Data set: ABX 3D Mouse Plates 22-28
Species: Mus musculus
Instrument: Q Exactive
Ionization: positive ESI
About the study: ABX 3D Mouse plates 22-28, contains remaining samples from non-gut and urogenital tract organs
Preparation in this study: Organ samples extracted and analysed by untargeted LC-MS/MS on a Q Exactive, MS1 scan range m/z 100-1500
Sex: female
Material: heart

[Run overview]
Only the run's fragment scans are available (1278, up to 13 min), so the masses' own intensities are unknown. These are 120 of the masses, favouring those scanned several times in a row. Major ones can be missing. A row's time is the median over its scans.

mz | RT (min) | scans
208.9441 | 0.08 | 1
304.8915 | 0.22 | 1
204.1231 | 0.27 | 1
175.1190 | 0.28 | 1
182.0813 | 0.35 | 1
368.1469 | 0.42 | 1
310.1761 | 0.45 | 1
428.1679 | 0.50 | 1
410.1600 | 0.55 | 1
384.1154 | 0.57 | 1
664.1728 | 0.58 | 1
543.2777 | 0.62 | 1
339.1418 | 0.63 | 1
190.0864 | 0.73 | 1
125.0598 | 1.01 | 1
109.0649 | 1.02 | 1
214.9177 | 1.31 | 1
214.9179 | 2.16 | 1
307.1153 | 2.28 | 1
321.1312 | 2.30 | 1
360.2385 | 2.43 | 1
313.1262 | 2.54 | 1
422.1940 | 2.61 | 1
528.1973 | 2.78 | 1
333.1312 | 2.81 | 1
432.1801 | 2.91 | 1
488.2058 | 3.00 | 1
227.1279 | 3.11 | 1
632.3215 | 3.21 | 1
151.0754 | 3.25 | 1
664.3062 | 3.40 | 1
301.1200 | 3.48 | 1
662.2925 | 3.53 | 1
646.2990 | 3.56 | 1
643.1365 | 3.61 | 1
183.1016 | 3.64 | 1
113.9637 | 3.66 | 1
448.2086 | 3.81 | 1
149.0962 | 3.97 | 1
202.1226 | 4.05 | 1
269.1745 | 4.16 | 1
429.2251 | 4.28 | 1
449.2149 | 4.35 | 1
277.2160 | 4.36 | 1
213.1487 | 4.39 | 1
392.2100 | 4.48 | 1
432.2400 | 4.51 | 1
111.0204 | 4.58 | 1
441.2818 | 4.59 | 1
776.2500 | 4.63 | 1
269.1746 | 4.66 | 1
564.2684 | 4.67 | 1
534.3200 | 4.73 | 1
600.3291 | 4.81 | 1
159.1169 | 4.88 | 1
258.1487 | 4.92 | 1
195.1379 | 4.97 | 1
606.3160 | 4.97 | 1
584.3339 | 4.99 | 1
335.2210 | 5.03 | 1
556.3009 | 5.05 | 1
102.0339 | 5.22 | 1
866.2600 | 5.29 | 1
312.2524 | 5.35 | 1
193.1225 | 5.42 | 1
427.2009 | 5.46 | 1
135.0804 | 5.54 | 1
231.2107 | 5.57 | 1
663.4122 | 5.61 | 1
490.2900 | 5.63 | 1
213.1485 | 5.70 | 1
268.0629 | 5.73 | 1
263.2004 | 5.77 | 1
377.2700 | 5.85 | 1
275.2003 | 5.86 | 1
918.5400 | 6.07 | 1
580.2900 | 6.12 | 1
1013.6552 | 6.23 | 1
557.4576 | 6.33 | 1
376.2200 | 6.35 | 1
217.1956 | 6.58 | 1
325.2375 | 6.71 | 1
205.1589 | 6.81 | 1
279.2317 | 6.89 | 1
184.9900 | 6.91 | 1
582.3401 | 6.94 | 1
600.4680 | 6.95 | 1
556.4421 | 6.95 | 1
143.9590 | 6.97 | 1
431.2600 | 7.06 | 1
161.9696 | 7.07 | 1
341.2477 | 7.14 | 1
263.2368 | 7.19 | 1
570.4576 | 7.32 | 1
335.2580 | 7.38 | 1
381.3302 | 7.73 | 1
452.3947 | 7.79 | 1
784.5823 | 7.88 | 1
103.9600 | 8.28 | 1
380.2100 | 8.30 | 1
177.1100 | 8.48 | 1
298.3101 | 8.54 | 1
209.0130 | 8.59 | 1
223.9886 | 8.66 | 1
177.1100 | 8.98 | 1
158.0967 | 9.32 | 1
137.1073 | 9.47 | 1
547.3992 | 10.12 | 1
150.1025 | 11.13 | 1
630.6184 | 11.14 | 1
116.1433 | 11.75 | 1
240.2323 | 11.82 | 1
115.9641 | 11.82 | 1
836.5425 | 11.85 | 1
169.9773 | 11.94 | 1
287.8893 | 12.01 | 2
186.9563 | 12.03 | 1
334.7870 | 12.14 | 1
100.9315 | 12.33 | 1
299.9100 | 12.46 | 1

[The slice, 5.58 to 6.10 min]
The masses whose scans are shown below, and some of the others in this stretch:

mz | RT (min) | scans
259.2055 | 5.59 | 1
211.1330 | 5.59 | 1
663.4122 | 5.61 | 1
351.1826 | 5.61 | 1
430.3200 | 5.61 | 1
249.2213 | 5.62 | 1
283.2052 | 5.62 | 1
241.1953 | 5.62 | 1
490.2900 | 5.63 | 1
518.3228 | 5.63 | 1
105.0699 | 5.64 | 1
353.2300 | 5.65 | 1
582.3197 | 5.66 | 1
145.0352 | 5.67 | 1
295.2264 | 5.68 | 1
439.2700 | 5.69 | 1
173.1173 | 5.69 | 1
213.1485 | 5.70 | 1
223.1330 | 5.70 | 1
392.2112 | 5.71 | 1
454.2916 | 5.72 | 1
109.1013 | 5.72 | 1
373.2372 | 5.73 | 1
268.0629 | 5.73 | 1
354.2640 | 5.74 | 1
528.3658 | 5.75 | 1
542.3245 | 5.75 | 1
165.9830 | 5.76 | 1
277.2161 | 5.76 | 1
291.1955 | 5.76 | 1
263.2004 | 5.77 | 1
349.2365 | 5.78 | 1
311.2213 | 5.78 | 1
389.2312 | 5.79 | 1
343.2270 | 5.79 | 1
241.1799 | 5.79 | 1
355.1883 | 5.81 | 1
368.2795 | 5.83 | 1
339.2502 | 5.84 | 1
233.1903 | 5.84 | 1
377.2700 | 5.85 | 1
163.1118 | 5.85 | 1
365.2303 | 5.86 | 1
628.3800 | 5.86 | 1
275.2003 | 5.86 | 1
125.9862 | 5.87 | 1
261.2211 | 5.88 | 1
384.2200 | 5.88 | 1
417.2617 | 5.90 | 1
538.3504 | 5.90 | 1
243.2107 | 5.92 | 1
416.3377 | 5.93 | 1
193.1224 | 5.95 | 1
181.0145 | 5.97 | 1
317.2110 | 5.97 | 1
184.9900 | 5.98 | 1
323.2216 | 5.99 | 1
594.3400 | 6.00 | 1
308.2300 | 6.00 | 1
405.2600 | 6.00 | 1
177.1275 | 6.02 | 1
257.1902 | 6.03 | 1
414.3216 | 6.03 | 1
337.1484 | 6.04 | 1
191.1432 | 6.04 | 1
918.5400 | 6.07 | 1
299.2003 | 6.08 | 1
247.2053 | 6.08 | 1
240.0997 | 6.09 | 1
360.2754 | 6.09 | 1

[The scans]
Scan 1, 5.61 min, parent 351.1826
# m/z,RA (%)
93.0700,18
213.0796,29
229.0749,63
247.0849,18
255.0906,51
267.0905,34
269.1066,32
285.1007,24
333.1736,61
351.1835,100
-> Ion formula probably C19H28ClN2O2+. A better scan would help confirm this. (p = 0.69).
Assigned peaks:
m/z 93.0700 C7H9+
m/z 213.0796 C10H14ClN2O+
m/z 229.0749 C10H14ClN2O2+
m/z 255.0906 C12H16ClN2O2+ (C7H12 lost)
m/z 267.0905 C13H16ClN2O2+ (C6H12 lost)
m/z 269.1066 C13H18ClN2O2+ (C6H10 lost)
m/z 333.1736 C19H26ClN2O+ (H2O lost)
m/z 351.1835 precursor

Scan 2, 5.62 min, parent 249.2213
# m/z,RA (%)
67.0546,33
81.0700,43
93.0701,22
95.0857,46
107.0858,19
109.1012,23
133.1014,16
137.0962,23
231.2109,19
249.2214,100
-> Composition C17H29O+; not identified further. (p = 1.00).
Assigned peaks:
m/z 67.0546 C5H7+
m/z 81.0700 C6H9+
m/z 93.0701 C7H9+
m/z 95.0857 C7H11+
m/z 107.0858 C8H11+
m/z 109.1012 C8H13+
m/z 133.1014 C10H13+
m/z 137.0962 C9H13O+
m/z 231.2109 C17H27+ (H2O lost)
m/z 249.2214 precursor

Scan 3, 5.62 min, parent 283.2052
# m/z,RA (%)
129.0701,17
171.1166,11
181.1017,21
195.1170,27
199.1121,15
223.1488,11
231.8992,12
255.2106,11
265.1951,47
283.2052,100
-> Composition C20H27O+; not identified further. (p = 1.00).
Assigned peaks:
m/z 129.0701 C10H9+
m/z 171.1166 C13H15+
m/z 181.1017 C14H13+
m/z 195.1170 C15H15+ (C5H12O lost)
m/z 199.1121 C14H15O+ (C6H12 lost)
m/z 223.1488 C17H19+ (C3H8O lost)
m/z 255.2106 C19H27+ (CO lost)
m/z 265.1951 C20H25+ (H2O lost)
m/z 283.2052 precursor

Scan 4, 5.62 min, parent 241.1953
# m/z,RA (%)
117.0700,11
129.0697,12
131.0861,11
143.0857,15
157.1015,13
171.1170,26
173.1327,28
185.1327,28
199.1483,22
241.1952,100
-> Composition C18H25+; not identified further. (p = 0.99).
Assigned peaks:
m/z 117.0700 C9H9+
m/z 129.0697 C10H9+
m/z 131.0861 C10H11+
m/z 143.0857 C11H11+ (C7H14 lost)
m/z 157.1015 C12H13+ (C6H12 lost)
m/z 171.1170 C13H15+ (C5H10 lost)
m/z 173.1327 C13H17+ (C5H8 lost)
m/z 185.1327 C14H17+ (C4H8 lost)
m/z 199.1483 C15H19+ (C3H6 lost)
m/z 241.1952 precursor

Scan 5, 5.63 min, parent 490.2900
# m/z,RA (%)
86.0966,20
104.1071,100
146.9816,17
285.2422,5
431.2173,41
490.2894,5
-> LPC 14:0, C22H46NO7P, [M+Na]+ (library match). Branching and the place of the chain on the backbone are not determined. Compound class: lysophosphatidylcholine.
Assigned peaks:
m/z 86.0966 C5H12N+
m/z 104.1071 C5H14NO+
m/z 146.9816 C2H5NaO4P+
m/z 285.2422 C17H33O3+
m/z 431.2173 C19H37NaO7P+ (C3H9N lost)
m/z 490.2894 precursor

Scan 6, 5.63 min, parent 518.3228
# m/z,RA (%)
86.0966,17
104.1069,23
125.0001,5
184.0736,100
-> Level 3: LPC 18:3 | C26H48NO7P | [M+H]+.
Assigned peaks:
m/z 86.0966 C5H12N+
m/z 104.1069 C5H14NO+
m/z 125.0001 C2H6O4P+
m/z 184.0736 C5H15NO4P+

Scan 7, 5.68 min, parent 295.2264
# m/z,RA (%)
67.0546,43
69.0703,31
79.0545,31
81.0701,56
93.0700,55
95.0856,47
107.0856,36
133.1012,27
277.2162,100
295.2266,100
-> Composition C18H31O3+; not identified further. (p = 1.00).
Assigned peaks:
m/z 67.0546 C5H7+
m/z 69.0703 C5H9+
m/z 79.0545 C6H7+
m/z 81.0701 C6H9+
m/z 93.0700 C7H9+
m/z 95.0856 C7H11+
m/z 107.0856 C8H11+
m/z 133.1012 C10H13+
m/z 277.2162 C18H29O2+ (H2O lost)
m/z 295.2266 precursor

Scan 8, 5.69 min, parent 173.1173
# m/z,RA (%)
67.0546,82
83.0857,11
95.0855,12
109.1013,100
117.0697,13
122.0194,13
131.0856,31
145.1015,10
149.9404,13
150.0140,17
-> Ion C9H17O3+, likely [M+H]+ of C9H16O3; structure open. (p = 0.91).
Assigned peaks:
m/z 67.0546 C5H7+
m/z 83.0857 C6H11+ (C3H6O3 lost)
m/z 95.0855 C7H11+ (C2H6O3 lost)
m/z 109.1013 C8H13+ (CH2O2 + H2O lost)

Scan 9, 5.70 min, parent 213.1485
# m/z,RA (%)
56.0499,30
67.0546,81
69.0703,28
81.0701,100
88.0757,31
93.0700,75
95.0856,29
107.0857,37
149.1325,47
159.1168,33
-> Composition C12H21O3+; not identified further. (p = 1.00).
Assigned peaks:
m/z 67.0546 C5H7+
m/z 69.0703 C5H9+
m/z 81.0701 C6H9+
m/z 93.0700 C7H9+
m/z 95.0856 C7H11+
m/z 107.0857 C8H11+
m/z 149.1325 C11H17+ (CH2O2 + H2O lost)
m/z 159.1168 C12H15+ (3 H2O lost)

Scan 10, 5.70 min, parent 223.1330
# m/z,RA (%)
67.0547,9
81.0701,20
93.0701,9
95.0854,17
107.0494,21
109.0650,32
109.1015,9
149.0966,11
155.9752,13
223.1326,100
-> Composition C13H19O3+; not identified further. (p = 1.00).
Assigned peaks:
m/z 67.0547 C5H7+
m/z 81.0701 C6H9+
m/z 93.0701 C7H9+
m/z 95.0854 C7H11+
m/z 107.0494 C7H7O+
m/z 109.0650 C7H9O+
m/z 109.1015 C8H13+
m/z 149.0966 C10H13O+ (C3H6O2 lost)
m/z 223.1326 precursor

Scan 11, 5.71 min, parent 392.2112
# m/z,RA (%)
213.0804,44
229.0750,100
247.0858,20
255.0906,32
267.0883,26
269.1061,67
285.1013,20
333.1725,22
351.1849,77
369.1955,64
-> Probably not a sample metabolite as such: iron adduct ion, FeC18H37N2O2Na+. (p = 0.63)

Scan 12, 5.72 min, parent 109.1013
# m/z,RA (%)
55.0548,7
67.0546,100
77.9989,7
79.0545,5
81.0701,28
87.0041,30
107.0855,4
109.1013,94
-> Composition C8H13+; not identified further. (p = 1.00).
Assigned peaks:
m/z 55.0548 C4H7+ (C4H6 lost)
m/z 67.0546 C5H7+ (C3H6 lost)
m/z 79.0545 C6H7+ (C2H6 lost)
m/z 81.0701 C6H9+ (C2H4 lost)
m/z 109.1013 precursor

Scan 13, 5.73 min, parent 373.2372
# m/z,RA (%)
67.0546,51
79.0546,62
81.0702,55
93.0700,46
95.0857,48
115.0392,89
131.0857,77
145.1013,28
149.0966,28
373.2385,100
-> Composition C23H33O4+; not identified further. (p = 1.00).
Assigned peaks:
m/z 67.0546 C5H7+
m/z 79.0546 C6H7+
m/z 81.0702 C6H9+
m/z 93.0700 C7H9+
m/z 95.0857 C7H11+
m/z 115.0392 C5H7O3+
m/z 131.0857 C10H11+
m/z 145.1013 C11H13+
m/z 149.0966 C10H13O+
m/z 373.2385 precursor

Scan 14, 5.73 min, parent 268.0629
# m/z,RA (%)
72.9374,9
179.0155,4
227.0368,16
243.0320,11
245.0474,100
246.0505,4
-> Probably not a sample metabolite as such: iron adduct ion, FeC11H18NO3+. (p = 0.57)

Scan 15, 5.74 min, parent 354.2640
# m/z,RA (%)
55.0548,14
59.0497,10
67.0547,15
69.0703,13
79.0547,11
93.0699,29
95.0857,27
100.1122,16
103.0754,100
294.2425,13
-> Composition C20H36NO4+; not identified further. (p = 0.99).
Assigned peaks:
m/z 55.0548 C4H7+
m/z 59.0497 C3H7O+
m/z 67.0547 C5H7+
m/z 69.0703 C5H9+
m/z 79.0547 C6H7+
m/z 93.0699 C7H9+
m/z 95.0857 C7H11+
m/z 100.1122 C6H14N+
m/z 103.0754 C5H11O2+
m/z 294.2425 C18H32NO2+ (C2H4O2 lost)

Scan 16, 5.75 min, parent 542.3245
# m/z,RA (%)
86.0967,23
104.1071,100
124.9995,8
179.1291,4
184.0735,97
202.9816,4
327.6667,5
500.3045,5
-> lysophosphatidylcholine; LPC 20:5; C28H48NO7P; [M+H]+.
Assigned peaks:
m/z 86.0967 C5H12N+
m/z 104.1071 C5H14NO+
m/z 124.9995 C2H6O4P+
m/z 184.0735 C5H15NO4P+

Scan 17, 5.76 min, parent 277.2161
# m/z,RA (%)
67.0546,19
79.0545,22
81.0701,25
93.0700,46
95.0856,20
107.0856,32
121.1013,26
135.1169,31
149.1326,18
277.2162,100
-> Composition C18H29O2+; not identified further. (p = 1.00).
Assigned peaks:
m/z 67.0546 C5H7+
m/z 79.0545 C6H7+
m/z 81.0701 C6H9+
m/z 93.0700 C7H9+
m/z 95.0856 C7H11+
m/z 107.0856 C8H11+
m/z 121.1013 C9H13+
m/z 135.1169 C10H15+
m/z 149.1326 C11H17+
m/z 277.2162 precursor

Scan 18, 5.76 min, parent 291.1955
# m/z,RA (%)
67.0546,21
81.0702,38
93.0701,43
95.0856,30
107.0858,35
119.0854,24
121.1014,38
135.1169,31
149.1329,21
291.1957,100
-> Level 3: related to FA 18:4, with +O -H2 (+13.9793 Da). So [M+H]+ of C18H26O3. Probably CH2 oxidized to a carbonyl; the site is not known. Treat the relationship as a lead only.
Assigned peaks:
m/z 67.0546 C5H7+
m/z 81.0702 C6H9+
m/z 93.0701 C7H9+
m/z 95.0856 C7H11+
m/z 107.0858 C8H11+
m/z 119.0854 C9H11+
m/z 121.1014 C9H13+
m/z 135.1169 C10H15+
m/z 149.1329 C11H17+
m/z 291.1957 precursor

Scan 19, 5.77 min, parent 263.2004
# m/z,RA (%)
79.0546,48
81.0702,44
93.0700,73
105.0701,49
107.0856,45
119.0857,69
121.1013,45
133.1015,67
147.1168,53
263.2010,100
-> Composition C17H27O2+; not identified further. (p = 1.00).
Assigned peaks:
m/z 79.0546 C6H7+
m/z 81.0702 C6H9+
m/z 93.0700 C7H9+
m/z 105.0701 C8H9+
m/z 107.0856 C8H11+
m/z 119.0857 C9H11+
m/z 121.1013 C9H13+
m/z 133.1015 C10H13+
m/z 147.1168 C11H15+
m/z 263.2010 precursor

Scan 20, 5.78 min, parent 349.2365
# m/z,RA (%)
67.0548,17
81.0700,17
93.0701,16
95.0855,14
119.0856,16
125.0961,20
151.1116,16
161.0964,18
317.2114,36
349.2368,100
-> Ion formula probably C21H33O4+. (p = 0.81).
Assigned peaks:
m/z 67.0548 C5H7+
m/z 81.0700 C6H9+
m/z 93.0701 C7H9+
m/z 95.0855 C7H11+
m/z 119.0856 C9H11+
m/z 125.0961 C8H13O+
m/z 151.1116 C10H15O+
m/z 161.0964 C11H13O+
m/z 317.2114 C20H29O3+ (CH4O lost)
m/z 349.2368 precursor

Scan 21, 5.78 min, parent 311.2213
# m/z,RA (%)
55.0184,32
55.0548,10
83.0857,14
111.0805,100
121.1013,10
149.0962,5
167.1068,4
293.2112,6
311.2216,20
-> Composition C18H31O4+; not identified further. (p = 0.99).
Assigned peaks:
m/z 55.0184 C3H3O+
m/z 55.0548 C4H7+
m/z 83.0857 C6H11+
m/z 111.0805 C7H11O+
m/z 121.1013 C9H13+
m/z 149.0962 C10H13O+
m/z 167.1068 C10H15O2+
m/z 293.2112 C18H29O3+ (H2O lost)
m/z 311.2216 precursor

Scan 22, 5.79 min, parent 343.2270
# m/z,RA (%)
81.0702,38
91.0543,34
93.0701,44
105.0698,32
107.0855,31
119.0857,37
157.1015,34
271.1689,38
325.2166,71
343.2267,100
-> Composition C22H31O3+; not identified further. (p = 1.00).
Assigned peaks:
m/z 81.0702 C6H9+
m/z 91.0543 C7H7+
m/z 93.0701 C7H9+
m/z 105.0698 C8H9+
m/z 107.0855 C8H11+
m/z 119.0857 C9H11+
m/z 157.1015 C12H13+
m/z 271.1689 C18H23O2+ (C4H8O lost)
m/z 325.2166 C22H29O2+ (H2O lost)
m/z 343.2267 precursor

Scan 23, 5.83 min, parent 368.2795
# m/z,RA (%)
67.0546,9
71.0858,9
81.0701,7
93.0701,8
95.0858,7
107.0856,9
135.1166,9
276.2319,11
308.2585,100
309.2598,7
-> Composition C21H38NO4+; not identified further. (p = 1.00).
Assigned peaks:
m/z 67.0546 C5H7+
m/z 71.0858 C5H11+
m/z 81.0701 C6H9+
m/z 93.0701 C7H9+
m/z 95.0858 C7H11+
m/z 107.0856 C8H11+
m/z 135.1166 C10H15+
m/z 276.2319 C18H30NO+ (C3H8O3 lost)
m/z 308.2585 C19H34NO2+ (C2H4O2 lost)

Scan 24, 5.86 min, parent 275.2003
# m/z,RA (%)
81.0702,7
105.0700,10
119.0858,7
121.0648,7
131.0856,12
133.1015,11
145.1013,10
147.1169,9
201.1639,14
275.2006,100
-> Composition C18H27O2+; not identified further. (p = 1.00).
Assigned peaks:
m/z 81.0702 C6H9+
m/z 105.0700 C8H9+
m/z 119.0858 C9H11+
m/z 121.0648 C8H9O+
m/z 131.0856 C10H11+
m/z 133.1015 C10H13+
m/z 145.1013 C11H13+
m/z 147.1169 C11H15+
m/z 201.1639 C15H21+ (C3H6O2 lost)
m/z 275.2006 precursor

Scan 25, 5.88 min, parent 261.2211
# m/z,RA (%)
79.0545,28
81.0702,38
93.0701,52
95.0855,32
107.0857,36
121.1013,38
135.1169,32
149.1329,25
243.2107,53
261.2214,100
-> Tentatively the lipid FA 18:3 (C18H30O2, [M+H-H2O]+). (p = 0.54).
Assigned peaks:
m/z 79.0545 C6H7+
m/z 81.0702 C6H9+
m/z 93.0701 C7H9+
m/z 95.0855 C7H11+
m/z 107.0857 C8H11+
m/z 121.1013 C9H13+
m/z 135.1169 C10H15+
m/z 149.1329 C11H17+
m/z 243.2107 C18H27+ (H2O lost)
m/z 261.2214 precursor

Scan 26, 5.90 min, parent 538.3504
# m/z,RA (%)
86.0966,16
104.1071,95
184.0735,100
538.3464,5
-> Lipid LPC 18:1;O (C26H52NO8P, [M+H]+); chains and positions are not fixed. (p = 0.91).
Assigned peaks:
m/z 86.0966 C5H12N+
m/z 104.1071 C5H14NO+
m/z 184.0735 C5H15NO4P+
m/z 538.3464 precursor

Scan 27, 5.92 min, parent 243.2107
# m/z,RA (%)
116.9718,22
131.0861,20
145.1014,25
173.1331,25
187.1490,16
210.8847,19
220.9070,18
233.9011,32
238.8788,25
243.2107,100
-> Appears at about the same time as scan 25, and the two masses fit one molecule, C18H30O2, as [M+H-H2O]+ there and [M+H-2H2O]+ here. The ion is then C18H27+.
Assigned peaks:
m/z 131.0861 C10H11+
m/z 145.1014 C11H13+ (C7H14 lost)
m/z 173.1331 C13H17+ (C5H10 lost)
m/z 187.1490 C14H19+ (C4H8 lost)
m/z 243.2107 precursor

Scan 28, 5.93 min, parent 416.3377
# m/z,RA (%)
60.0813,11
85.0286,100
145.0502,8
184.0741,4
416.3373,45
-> Level 3: CAR 16:0;O | C23H45NO5 | [M+H]+. Only the carbons, unsaturation and extra oxygens of the chain are known.
Assigned peaks:
m/z 60.0813 C3H10N+
m/z 85.0286 C4H5O2+
m/z 145.0502 C6H9O4+
m/z 416.3373 precursor

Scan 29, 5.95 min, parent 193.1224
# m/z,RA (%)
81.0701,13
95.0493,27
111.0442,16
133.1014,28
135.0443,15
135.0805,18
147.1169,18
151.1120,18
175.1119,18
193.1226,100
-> Composition C12H17O2+; not identified further. (p = 1.00).
Assigned peaks:
m/z 81.0701 C6H9+
m/z 95.0493 C6H7O+ (C6H10O lost)
m/z 111.0442 C6H7O2+ (C6H10 lost)
m/z 133.1014 C10H13+ (C2H4O2 lost)
m/z 135.0443 C8H7O2+ (C4H10 lost)
m/z 135.0805 C9H11O+ (C3H6O lost)
m/z 147.1169 C11H15+ (CH2O2 lost)
m/z 151.1120 C10H15O+ (C2H2O lost)
m/z 175.1119 C12H15O+ (H2O lost)
m/z 193.1226 precursor

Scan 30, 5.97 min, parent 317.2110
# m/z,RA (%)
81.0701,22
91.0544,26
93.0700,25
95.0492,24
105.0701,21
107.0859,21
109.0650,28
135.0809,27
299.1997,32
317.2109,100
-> Composition C20H29O3+; not identified further. (p = 1.00).
Assigned peaks:
m/z 81.0701 C6H9+
m/z 91.0544 C7H7+
m/z 93.0700 C7H9+
m/z 95.0492 C6H7O+
m/z 105.0701 C8H9+
m/z 107.0859 C8H11+
m/z 109.0650 C7H9O+
m/z 135.0809 C9H11O+
m/z 299.1997 C20H27O2+ (H2O lost)
m/z 317.2109 precursor
Possible structures for C20H28O3 [M+H]+ (probability):
Gestronol, CC(=O)C1(O)CCC2C3CCC4=CC(=O)CCC4C3CCC21C, p=12%
19-nordeoxycorticosterone, CC12CCC3C4CCC(=O)C=C4CCC3C1CCC2C(=O)CO, p=3%
something else, p=85%

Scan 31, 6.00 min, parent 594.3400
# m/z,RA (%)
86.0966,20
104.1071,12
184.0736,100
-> Ion formula probably C28H53NO10P+. (p = 0.74).
Assigned peaks:
m/z 86.0966 C5H12N+
m/z 104.1071 C5H14NO+
m/z 184.0736 C5H15NO4P+

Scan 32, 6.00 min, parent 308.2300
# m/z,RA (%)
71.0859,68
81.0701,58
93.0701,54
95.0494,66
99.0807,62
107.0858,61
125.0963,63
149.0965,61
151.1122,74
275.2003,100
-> By mass alone: 125.0963 C8H13O+, 107.0858 C8H11+, 99.0807 C6H11O+, 95.0494 C6H7O+, 93.0701 C7H9+, 81.0701 C6H9+, 71.0859 C5H11+.

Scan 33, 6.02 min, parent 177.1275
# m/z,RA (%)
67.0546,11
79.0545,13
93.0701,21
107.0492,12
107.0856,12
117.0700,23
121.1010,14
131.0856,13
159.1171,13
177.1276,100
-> Composition C12H17O+; not identified further. (p = 1.00).
Assigned peaks:
m/z 67.0546 C5H7+
m/z 79.0545 C6H7+ (C6H10O lost)
m/z 93.0701 C7H9+ (C5H8O lost)
m/z 107.0492 C7H7O+ (C5H10 lost)
m/z 107.0856 C8H11+ (C4H6O lost)
m/z 117.0700 C9H9+ (C3H8O lost)
m/z 121.1010 C9H13+ (C3H4O lost)
m/z 131.0856 C10H11+ (C2H6O lost)
m/z 159.1171 C12H15+ (H2O lost)
m/z 177.1276 precursor

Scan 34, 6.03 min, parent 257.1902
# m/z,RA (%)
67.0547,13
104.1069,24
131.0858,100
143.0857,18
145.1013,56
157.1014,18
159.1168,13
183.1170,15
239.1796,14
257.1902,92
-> Composition C18H25O+; not identified further. (p = 0.99).
Assigned peaks:
m/z 67.0547 C5H7+
m/z 131.0858 C10H11+
m/z 143.0857 C11H11+
m/z 145.1013 C11H13+
m/z 157.1014 C12H13+
m/z 159.1168 C12H15+ (C6H10O lost)
m/z 183.1170 C14H15+ (C4H10O lost)
m/z 239.1796 C18H23+ (H2O lost)
m/z 257.1902 precursor

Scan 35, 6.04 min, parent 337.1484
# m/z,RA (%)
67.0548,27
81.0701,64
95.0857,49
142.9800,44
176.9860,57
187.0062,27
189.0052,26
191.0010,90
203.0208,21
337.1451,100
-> By mass alone: 95.0857 C7H11+, 81.0701 C6H9+, 67.0548 C5H7+.

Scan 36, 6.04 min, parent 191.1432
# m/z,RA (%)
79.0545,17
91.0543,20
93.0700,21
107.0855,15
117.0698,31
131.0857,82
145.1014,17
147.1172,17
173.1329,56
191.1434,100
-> Composition C13H19O+; not identified further. (p = 1.00).
Assigned peaks:
m/z 79.0545 C6H7+
m/z 91.0543 C7H7+
m/z 93.0700 C7H9+ (C6H10O lost)
m/z 107.0855 C8H11+ (C5H8O lost)
m/z 117.0698 C9H9+ (C4H10O lost)
m/z 131.0857 C10H11+ (C3H8O lost)
m/z 145.1014 C11H13+ (C2H6O lost)
m/z 147.1172 C11H15+ (C2H4O lost)
m/z 173.1329 C13H17+ (H2O lost)
m/z 191.1434 precursor

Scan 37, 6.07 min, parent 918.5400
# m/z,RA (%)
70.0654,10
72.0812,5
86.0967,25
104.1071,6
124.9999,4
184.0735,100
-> By mass alone: 104.1071 C5H14NO+, 86.0967 C5H12N+, 70.0654 C4H8N+.

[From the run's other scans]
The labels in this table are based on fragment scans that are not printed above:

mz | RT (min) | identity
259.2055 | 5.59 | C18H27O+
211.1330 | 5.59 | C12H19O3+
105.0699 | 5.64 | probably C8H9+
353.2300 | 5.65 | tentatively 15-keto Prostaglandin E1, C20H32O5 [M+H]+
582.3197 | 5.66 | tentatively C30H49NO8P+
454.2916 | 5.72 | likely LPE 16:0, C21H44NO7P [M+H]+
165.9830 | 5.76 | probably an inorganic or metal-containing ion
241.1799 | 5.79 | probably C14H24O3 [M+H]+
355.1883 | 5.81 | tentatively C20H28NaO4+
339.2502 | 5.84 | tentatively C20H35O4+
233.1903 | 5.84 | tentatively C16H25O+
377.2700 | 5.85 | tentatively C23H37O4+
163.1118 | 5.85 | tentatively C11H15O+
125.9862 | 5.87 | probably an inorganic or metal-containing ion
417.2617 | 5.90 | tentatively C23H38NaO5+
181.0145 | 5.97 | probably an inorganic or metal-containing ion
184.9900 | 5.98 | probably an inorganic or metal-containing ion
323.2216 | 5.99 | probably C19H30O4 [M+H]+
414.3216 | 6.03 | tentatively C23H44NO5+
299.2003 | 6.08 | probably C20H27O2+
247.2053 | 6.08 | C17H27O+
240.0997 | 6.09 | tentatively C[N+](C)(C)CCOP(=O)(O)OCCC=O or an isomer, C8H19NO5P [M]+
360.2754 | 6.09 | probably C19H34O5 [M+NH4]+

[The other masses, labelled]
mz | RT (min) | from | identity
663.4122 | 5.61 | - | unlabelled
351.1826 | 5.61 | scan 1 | tentatively C19H28ClN2O2+
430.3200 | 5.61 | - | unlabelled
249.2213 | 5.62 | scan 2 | C17H29O+
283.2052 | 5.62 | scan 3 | C20H27O+
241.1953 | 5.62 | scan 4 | C18H25+
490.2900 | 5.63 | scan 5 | putatively LPC 14:0, C22H46NO7P [M+Na]+
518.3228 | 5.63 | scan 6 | LPC 18:3, C26H48NO7P [M+H]+
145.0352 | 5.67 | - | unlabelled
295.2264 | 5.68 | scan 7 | C18H31O3+
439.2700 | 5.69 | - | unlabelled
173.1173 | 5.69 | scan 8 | probably C9H16O3 [M+H]+
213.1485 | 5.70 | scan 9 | C12H21O3+
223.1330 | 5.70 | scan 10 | C13H19O3+
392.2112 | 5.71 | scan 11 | probably an iron adduct ion
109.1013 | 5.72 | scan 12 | C8H13+
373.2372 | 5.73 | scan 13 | C23H33O4+
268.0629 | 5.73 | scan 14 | probably an iron adduct ion
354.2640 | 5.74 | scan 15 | C20H36NO4+
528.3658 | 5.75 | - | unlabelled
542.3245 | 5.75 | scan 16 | LPC 20:5, C28H48NO7P [M+H]+
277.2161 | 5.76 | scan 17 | C18H29O2+
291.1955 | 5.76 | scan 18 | probably C18H26O3 [M+H]+
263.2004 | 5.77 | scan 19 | C17H27O2+
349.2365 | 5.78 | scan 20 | tentatively C21H33O4+
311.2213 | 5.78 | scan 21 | C18H31O4+
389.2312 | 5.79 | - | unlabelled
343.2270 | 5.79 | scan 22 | C22H31O3+
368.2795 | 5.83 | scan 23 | C21H38NO4+
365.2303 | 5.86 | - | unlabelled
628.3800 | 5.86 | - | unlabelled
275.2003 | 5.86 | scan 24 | C18H27O2+
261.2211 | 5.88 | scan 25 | tentatively FA 18:3, C18H30O2 [M+H-H2O]+
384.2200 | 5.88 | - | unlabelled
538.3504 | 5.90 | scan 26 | LPC 18:1;O, C26H52NO8P [M+H]+
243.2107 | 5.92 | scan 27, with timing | probably [M+H-2H2O]+ of the molecule that gives 261.2211 (tentatively FA 18:3)
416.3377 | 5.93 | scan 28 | CAR 16:0;O, C23H45NO5 [M+H]+
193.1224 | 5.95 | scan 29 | C12H17O2+
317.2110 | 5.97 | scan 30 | C20H29O3+
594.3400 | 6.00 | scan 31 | tentatively C28H53NO10P+
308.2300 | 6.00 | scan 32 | unlabelled
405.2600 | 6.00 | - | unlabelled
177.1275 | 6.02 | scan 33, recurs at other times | C12H17O+ (perhaps background, or a peak's tail)
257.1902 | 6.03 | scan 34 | C18H25O+
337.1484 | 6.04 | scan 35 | unlabelled
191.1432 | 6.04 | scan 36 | C13H19O+
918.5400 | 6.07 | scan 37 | unlabelled

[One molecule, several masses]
- At 5.88 min, 2 masses probably come from one molecule, tentatively FA 18:3 (C18H30O2): 261.2211 [M+H-H2O]+ and 243.2107 [M+H-2H2O]+.